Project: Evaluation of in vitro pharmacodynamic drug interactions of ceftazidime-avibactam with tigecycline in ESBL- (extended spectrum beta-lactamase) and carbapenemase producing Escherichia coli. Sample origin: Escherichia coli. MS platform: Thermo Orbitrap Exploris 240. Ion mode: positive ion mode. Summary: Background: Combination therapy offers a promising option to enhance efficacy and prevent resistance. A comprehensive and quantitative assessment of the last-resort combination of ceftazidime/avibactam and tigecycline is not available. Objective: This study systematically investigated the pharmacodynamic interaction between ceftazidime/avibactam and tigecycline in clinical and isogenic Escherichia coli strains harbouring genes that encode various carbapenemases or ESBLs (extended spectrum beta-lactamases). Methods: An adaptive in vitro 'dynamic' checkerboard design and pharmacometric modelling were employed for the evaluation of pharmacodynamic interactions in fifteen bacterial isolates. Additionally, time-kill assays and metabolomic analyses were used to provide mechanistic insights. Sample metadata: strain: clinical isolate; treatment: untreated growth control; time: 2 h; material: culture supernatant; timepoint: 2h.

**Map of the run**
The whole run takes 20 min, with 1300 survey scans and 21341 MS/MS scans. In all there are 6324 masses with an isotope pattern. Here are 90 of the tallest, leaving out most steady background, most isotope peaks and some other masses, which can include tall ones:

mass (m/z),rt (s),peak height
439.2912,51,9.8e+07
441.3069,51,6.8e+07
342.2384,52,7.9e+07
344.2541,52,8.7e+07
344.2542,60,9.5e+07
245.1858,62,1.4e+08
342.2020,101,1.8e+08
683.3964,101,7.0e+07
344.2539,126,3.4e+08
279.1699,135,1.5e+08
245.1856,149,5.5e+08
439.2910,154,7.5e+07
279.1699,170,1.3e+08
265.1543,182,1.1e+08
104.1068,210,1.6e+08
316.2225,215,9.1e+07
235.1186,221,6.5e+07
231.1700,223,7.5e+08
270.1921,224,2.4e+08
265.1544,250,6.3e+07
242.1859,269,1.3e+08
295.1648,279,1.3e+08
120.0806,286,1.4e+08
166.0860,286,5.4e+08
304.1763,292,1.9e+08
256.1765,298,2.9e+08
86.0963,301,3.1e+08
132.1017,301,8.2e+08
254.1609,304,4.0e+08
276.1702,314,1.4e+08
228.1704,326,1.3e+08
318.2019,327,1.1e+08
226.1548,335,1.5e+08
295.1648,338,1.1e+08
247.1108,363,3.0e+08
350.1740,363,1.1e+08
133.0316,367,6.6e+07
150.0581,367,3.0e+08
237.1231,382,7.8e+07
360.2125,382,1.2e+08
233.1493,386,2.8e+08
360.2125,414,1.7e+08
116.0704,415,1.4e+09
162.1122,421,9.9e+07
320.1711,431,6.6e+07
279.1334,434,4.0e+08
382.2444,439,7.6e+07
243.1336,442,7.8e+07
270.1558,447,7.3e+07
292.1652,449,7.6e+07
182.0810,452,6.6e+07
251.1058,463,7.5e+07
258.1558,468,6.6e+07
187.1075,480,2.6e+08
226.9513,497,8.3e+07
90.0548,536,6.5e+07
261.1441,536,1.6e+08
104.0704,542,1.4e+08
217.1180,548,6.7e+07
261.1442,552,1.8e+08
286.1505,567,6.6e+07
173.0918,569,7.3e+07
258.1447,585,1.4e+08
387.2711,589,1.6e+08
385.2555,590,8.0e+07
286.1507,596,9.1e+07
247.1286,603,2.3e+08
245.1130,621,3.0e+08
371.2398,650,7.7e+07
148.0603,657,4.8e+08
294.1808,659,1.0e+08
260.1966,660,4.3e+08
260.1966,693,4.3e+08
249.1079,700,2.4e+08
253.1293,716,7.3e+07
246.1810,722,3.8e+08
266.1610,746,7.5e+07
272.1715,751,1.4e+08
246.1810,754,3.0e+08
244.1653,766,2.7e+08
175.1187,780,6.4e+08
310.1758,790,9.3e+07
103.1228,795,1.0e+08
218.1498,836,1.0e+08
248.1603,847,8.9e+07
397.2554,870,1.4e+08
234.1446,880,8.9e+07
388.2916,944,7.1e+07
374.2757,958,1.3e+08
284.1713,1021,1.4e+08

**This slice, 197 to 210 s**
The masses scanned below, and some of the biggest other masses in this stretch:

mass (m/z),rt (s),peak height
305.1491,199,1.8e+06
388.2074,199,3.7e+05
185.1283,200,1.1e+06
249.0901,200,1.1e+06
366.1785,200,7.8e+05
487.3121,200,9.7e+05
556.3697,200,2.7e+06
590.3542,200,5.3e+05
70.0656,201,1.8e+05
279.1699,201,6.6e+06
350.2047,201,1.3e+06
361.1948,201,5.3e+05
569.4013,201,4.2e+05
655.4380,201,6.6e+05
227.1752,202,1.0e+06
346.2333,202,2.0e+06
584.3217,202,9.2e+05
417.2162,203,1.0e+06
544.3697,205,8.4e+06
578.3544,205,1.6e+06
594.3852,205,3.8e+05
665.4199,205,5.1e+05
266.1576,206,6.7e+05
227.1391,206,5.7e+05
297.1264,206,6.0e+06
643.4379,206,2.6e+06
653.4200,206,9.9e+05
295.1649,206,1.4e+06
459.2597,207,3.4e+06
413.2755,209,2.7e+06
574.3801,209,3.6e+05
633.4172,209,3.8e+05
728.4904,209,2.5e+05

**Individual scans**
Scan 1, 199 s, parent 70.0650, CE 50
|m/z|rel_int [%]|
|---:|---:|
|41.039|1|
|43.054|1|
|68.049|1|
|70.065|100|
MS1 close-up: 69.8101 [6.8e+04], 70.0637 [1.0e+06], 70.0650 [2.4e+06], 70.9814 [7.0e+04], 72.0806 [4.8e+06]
Composition C4H8N+; not identified further. Possibly formed in the source.
Peaks:
  70.065 = C4H8N+ (precursor)
  43.054 = C3H7+ loss of HCN
  41.039 = C3H5+ loss of CH3N

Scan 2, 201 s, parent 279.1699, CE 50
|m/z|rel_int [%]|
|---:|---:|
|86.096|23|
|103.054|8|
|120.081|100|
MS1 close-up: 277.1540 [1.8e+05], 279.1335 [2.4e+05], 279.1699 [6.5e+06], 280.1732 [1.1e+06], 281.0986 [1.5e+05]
Tentatively H-Phe-Leu-OH, CC(C)CC(NC(=O)C(N)Cc1ccccc1)C(=O)O or a related isomer (C15H22N2O3, [M+H]+). Likely class: Carboxylic acids and derivatives.
Peaks:
  120.081 = C8H10N+
  103.054 = C8H7+
  86.096 = C5H12N+

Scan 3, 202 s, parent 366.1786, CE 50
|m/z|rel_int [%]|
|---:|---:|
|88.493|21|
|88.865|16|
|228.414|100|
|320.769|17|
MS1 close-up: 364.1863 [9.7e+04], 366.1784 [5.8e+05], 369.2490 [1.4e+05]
Composition C16H29KN3O4+; not identified further. Another ion of the same compound would help confirm this. Some main peaks are unassigned, so the spectrum may be mixed.

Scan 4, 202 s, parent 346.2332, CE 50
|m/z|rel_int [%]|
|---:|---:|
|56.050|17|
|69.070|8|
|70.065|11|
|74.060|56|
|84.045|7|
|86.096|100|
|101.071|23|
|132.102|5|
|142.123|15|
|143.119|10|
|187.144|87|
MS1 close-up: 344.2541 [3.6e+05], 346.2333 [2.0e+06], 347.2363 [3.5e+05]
Ion C16H32N3O5+, likely [M+H]+ of C16H31N3O5; structure open. Likely class: Polypeptides.
Structure candidates for C16H31N3O5 [M+H]+, most likely first:
  Thr-Ile-Ile, CCC(C)C(NC(=O)C(NC(=O)C(N)C(C)O)C(C)CC)C(=O)O, p=0.13
  Thr-Ile-Leu, CCC(C)C(NC(=O)C(N)C(C)O)C(=O)NC(CC(C)C)C(=O)O, p=0.07
  Thr-Leu-Ile, CCC(C)C(NC(=O)C(CC(C)C)NC(=O)C(N)C(C)O)C(=O)O, p=0.05
  something else, p=0.75
Peaks:
  187.144 = C9H19N2O2+
  143.119 = C7H15N2O+
  142.123 = C8H16NO+
  132.102 = C6H14NO2+
  101.071 = C4H9N2O+
  86.096 = C5H12N+
  84.045 = C4H6NO+
  74.060 = C3H8NO+
  70.065 = C4H8N+
  69.070 = C5H9+
  56.050 = C3H6N+

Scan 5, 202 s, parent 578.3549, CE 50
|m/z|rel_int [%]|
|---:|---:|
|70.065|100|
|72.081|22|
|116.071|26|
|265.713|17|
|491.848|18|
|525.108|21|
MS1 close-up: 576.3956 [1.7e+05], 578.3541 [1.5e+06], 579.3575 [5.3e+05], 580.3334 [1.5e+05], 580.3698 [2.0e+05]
Best ion formula, uncertain: C29H48N5O7+. A better scan would help confirm this.
Peaks:
  116.071 = C5H10NO2+
  72.081 = C4H10N+
  70.065 = C4H8N+

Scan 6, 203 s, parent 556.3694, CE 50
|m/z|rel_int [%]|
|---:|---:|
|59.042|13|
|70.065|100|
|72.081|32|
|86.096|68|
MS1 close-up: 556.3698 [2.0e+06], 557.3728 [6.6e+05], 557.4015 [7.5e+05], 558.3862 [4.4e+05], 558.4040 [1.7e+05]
Best ion formula, uncertain: C27H50N5O7+. A better scan would help confirm this.
Peaks:
  86.096 = C5H12N+
  72.081 = C4H10N+
  70.065 = C4H8N+

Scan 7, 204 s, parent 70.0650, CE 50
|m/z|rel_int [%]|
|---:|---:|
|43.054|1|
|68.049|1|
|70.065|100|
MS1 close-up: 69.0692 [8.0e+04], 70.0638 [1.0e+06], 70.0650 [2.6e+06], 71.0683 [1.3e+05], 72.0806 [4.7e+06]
Elutes with scan 4, which has this ion among its fragments, so it may be a piece broken off in the ion source. Without that clue: Composition C4H8N+; not identified further.
Peaks:
  70.065 = C4H8N+ (precursor)
  43.054 = C3H7+ loss of HCN

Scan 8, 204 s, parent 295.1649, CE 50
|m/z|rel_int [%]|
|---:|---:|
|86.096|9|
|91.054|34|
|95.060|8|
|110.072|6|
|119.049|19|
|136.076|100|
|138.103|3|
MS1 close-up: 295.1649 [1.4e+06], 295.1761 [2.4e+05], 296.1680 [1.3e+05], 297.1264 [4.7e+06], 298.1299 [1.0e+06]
Tentatively H-Tyr-Ile-OH, CCC(C)C(NC(=O)C(N)Cc1ccc(O)cc1)C(=O)O or a related isomer (C15H22N2O4, [M+H]+). Likely class: Carboxylic acids and derivatives.
Structure candidates for C15H22N2O4 [M+H]+, most likely first:
  H-Tyr-Ile-OH, CCC(C)C(NC(=O)C(N)Cc1ccc(O)cc1)C(=O)O, p=0.26
  H-Tyr-Leu-OH, CC(C)CC(NC(=O)C(N)Cc1ccc(O)cc1)C(=O)O, p=0.07
  something else, p=0.67
Peaks:
  136.076 = C8H10NO+
  119.049 = C8H7O+
  95.060 = C5H7N2+
  91.054 = C7H7+
  86.096 = C5H12N+

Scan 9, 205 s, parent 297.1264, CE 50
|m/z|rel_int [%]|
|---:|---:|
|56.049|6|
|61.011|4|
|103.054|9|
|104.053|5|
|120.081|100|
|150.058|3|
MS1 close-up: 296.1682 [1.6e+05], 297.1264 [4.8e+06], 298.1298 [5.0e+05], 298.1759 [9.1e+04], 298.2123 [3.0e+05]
Putatively H-Phe-Met-OH (C14H20N2O3S, [M+H]+): N(C(=O)C(N)Cc1ccccc1)C(CCSC)C(=O)O.
Peaks:
  150.058 = C5H12NO2S+ (piece *NC(CCSC)C(=O)O)
  120.081 = C8H10N+ phenylalanine immonium
  104.053 = C4H10NS+
  103.054 = C8H7+
  56.049 = C3H6N+

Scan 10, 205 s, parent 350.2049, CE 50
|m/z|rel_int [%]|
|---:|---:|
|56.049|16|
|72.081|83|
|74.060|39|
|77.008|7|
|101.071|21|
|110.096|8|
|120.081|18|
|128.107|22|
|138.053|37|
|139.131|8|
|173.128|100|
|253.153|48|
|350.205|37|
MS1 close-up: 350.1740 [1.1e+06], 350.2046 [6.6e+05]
Best ion formula, uncertain: C16H29N3NaO4+. The spectrum may be mixed.
Peaks:
  350.205 = C16H29N3NaO4+ (precursor)
  253.153 = C11H22N2NaO3+ loss of C5H7NO
  173.128 = C8H17N2O2+
  138.053 = C5H9NNaO2+
  128.107 = C7H14NO+
  120.081 = C8H10N+
  110.096 = C7H12N+
  101.071 = C4H9N2O+
  74.060 = C3H8NO+
  72.081 = C4H10N+
  56.049 = C3H6N+

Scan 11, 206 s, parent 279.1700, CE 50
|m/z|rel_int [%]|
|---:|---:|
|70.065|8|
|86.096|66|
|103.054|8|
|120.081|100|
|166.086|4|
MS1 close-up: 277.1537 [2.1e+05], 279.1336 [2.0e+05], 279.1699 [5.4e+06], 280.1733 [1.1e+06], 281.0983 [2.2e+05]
Tentatively H-Phe-Leu-OH, CC(C)CC(NC(=O)C(N)Cc1ccccc1)C(=O)O or a related isomer (C15H22N2O3, [M+H]+). Likely class: Carboxylic acids and derivatives.
Peaks:
  120.081 = C8H10N+
  103.054 = C8H7+
  86.096 = C5H12N+
  70.065 = C4H8N+

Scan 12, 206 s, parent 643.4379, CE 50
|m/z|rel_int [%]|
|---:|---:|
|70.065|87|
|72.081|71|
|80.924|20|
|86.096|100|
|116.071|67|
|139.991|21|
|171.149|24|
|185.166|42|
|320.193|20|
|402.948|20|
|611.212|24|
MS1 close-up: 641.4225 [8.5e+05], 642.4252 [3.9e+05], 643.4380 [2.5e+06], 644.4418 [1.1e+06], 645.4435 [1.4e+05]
Low-mass fragments fit 171.149 C9H19N2O+, 116.071 C5H10NO2+, 86.096 C5H12N+, 72.081 C4H10N+, 70.065 C4H8N+. Ranked ion formulas (unconfirmed): C31H59N6O8+ 0.26. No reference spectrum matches.

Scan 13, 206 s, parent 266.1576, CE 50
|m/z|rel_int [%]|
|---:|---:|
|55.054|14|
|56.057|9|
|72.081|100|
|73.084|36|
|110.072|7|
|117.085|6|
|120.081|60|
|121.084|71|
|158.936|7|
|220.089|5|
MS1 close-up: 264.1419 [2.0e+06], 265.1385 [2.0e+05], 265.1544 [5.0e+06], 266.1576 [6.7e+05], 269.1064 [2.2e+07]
Likely Valylphenylalanine, CC(C)C(N)C(=O)NC(Cc1ccccc1)C(=O)O or a close isomer (C14H20N2O3, [M+H]+). Likely class: Carboxylic acids and derivatives. What was isolated is the M+1 isotope of that ion.

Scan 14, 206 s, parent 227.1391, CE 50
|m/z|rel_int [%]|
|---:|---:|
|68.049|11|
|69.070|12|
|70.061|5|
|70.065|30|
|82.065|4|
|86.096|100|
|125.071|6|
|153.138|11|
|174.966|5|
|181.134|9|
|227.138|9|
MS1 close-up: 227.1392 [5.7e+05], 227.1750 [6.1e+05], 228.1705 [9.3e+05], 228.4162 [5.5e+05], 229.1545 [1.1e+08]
Ion C11H19N2O3+, likely [M+H]+ of C11H18N2O3; structure open. Likely class: Carboxylic acids and derivatives. The spectrum may be mixed.
Structure candidates for C11H18N2O3 [M+H]+, most likely first:
  CC(C)CC1NC(=O)C2C(O)CCN2C1=O, p=0.06
  CCC(C)C1NC(=O)C2C(O)CCN2C1=O, p=0.06
  CC(C)CC1N=C(O)C2CCC(O)N2C1=O, p=0.05
  Staphyloamide A, CCC(C)C1NC(=O)C2(O)CCCN2C1=O, p=0.04
  something else, p=0.79
Peaks:
  227.138 = C11H19N2O3+ (precursor)
  181.134 = C10H17N2O+ loss of CH2O2
  153.138 = C9H17N2+ loss of C2H2O3
  125.071 = C6H9N2O+
  86.096 = C5H12N+
  82.065 = C5H8N+
  70.065 = C4H8N+
  69.070 = C5H9+
  68.049 = C4H6N+

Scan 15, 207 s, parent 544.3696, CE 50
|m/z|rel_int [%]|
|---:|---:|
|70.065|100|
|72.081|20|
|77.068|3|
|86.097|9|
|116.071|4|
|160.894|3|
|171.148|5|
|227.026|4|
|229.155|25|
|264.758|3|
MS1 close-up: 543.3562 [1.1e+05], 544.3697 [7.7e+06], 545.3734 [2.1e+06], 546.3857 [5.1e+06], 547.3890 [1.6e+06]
Low-mass fragments fit 86.097 C5H12N+, 72.081 C4H10N+, 70.065 C4H8N+. No confident formula. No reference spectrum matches.

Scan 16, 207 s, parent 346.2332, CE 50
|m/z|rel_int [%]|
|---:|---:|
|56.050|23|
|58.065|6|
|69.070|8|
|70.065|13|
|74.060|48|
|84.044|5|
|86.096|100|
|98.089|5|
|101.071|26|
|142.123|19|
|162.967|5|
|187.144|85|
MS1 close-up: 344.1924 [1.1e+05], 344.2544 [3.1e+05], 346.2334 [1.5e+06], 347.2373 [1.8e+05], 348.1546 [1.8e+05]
Ion C16H32N3O5+, likely [M+H]+ of C16H31N3O5; structure open.
Structure candidates for C16H31N3O5 [M+H]+, most likely first:
  Thr-Ile-Ile, CCC(C)C(NC(=O)C(NC(=O)C(N)C(C)O)C(C)CC)C(=O)O, p=0.13
  Thr-Ile-Leu, CCC(C)C(NC(=O)C(N)C(C)O)C(=O)NC(CC(C)C)C(=O)O, p=0.07
  Thr-Leu-Ile, CCC(C)C(NC(=O)C(CC(C)C)NC(=O)C(N)C(C)O)C(=O)O, p=0.05
  something else, p=0.75
Peaks:
  187.144 = C9H19N2O2+
  142.123 = C8H16NO+
  101.071 = C4H9N2O+
  86.096 = C5H12N+
  84.044 = C4H6NO+
  74.060 = C3H8NO+
  70.065 = C4H8N+
  69.070 = C5H9+
  58.065 = C3H8N+
  56.050 = C3H6N+

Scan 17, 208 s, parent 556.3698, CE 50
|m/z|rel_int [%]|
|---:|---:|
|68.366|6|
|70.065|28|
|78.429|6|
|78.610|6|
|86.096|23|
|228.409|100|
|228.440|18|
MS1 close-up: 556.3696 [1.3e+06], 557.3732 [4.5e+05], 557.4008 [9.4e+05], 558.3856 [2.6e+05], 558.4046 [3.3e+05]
Best ion formula, uncertain: C27H50N5O7+. Some main peaks are unassigned, so the spectrum may be mixed.

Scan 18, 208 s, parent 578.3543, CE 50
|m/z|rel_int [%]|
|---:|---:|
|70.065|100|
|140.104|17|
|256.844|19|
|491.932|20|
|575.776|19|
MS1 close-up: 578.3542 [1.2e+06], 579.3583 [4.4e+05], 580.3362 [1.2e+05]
Best ion formula, uncertain: C29H48N5O7+. A better scan would help confirm this.
Peaks:
  70.065 = C4H8N+

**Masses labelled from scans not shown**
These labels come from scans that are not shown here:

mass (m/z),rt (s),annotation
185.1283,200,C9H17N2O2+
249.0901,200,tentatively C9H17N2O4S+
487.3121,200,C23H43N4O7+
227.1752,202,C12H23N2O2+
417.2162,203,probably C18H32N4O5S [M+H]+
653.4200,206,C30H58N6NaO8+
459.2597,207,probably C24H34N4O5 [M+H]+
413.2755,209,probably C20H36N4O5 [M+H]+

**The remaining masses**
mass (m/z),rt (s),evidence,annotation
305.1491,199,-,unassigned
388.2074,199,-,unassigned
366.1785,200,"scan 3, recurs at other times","probably C16H29KN3O4+ (the spectrum may be mixed) (perhaps background, or a peak's tail)"
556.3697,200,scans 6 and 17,tentatively C27H50N5O7+
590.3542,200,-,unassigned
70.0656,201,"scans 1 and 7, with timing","C4H8N+, probably an in-source fragment of the molecule that gives 346.2333 (C16H31N3O5)"
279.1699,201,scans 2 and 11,"tentatively H-Phe-Leu-OH or an isomer, C15H22N2O3 [M+H]+"
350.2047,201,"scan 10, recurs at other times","tentatively C16H29N3NaO4+ (the spectrum may be mixed) (perhaps background, or a peak's tail)"
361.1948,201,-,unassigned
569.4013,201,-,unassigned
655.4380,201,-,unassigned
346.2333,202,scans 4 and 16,probably C16H31N3O5 [M+H]+
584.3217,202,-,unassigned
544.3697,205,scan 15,unassigned
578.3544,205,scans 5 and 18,tentatively C29H48N5O7+
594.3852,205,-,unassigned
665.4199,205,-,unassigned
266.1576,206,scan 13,perhaps an isotope peak of C14H21N2O3+
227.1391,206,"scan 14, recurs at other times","probably C11H18N2O3 [M+H]+ (the spectrum may be mixed) (perhaps background, or a peak's tail)"
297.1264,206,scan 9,"putatively H-Phe-Met-OH, C14H20N2O3S [M+H]+"
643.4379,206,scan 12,unassigned
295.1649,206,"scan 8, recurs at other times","tentatively H-Tyr-Ile-OH or an isomer, C15H22N2O4 [M+H]+ (perhaps background, or a peak's tail)"
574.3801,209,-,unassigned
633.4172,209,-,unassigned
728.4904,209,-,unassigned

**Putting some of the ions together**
- At 202 s, 2 masses probably come from one molecule, C16H31N3O5: 346.2333 [M+H]+ and 70.0656 fragment.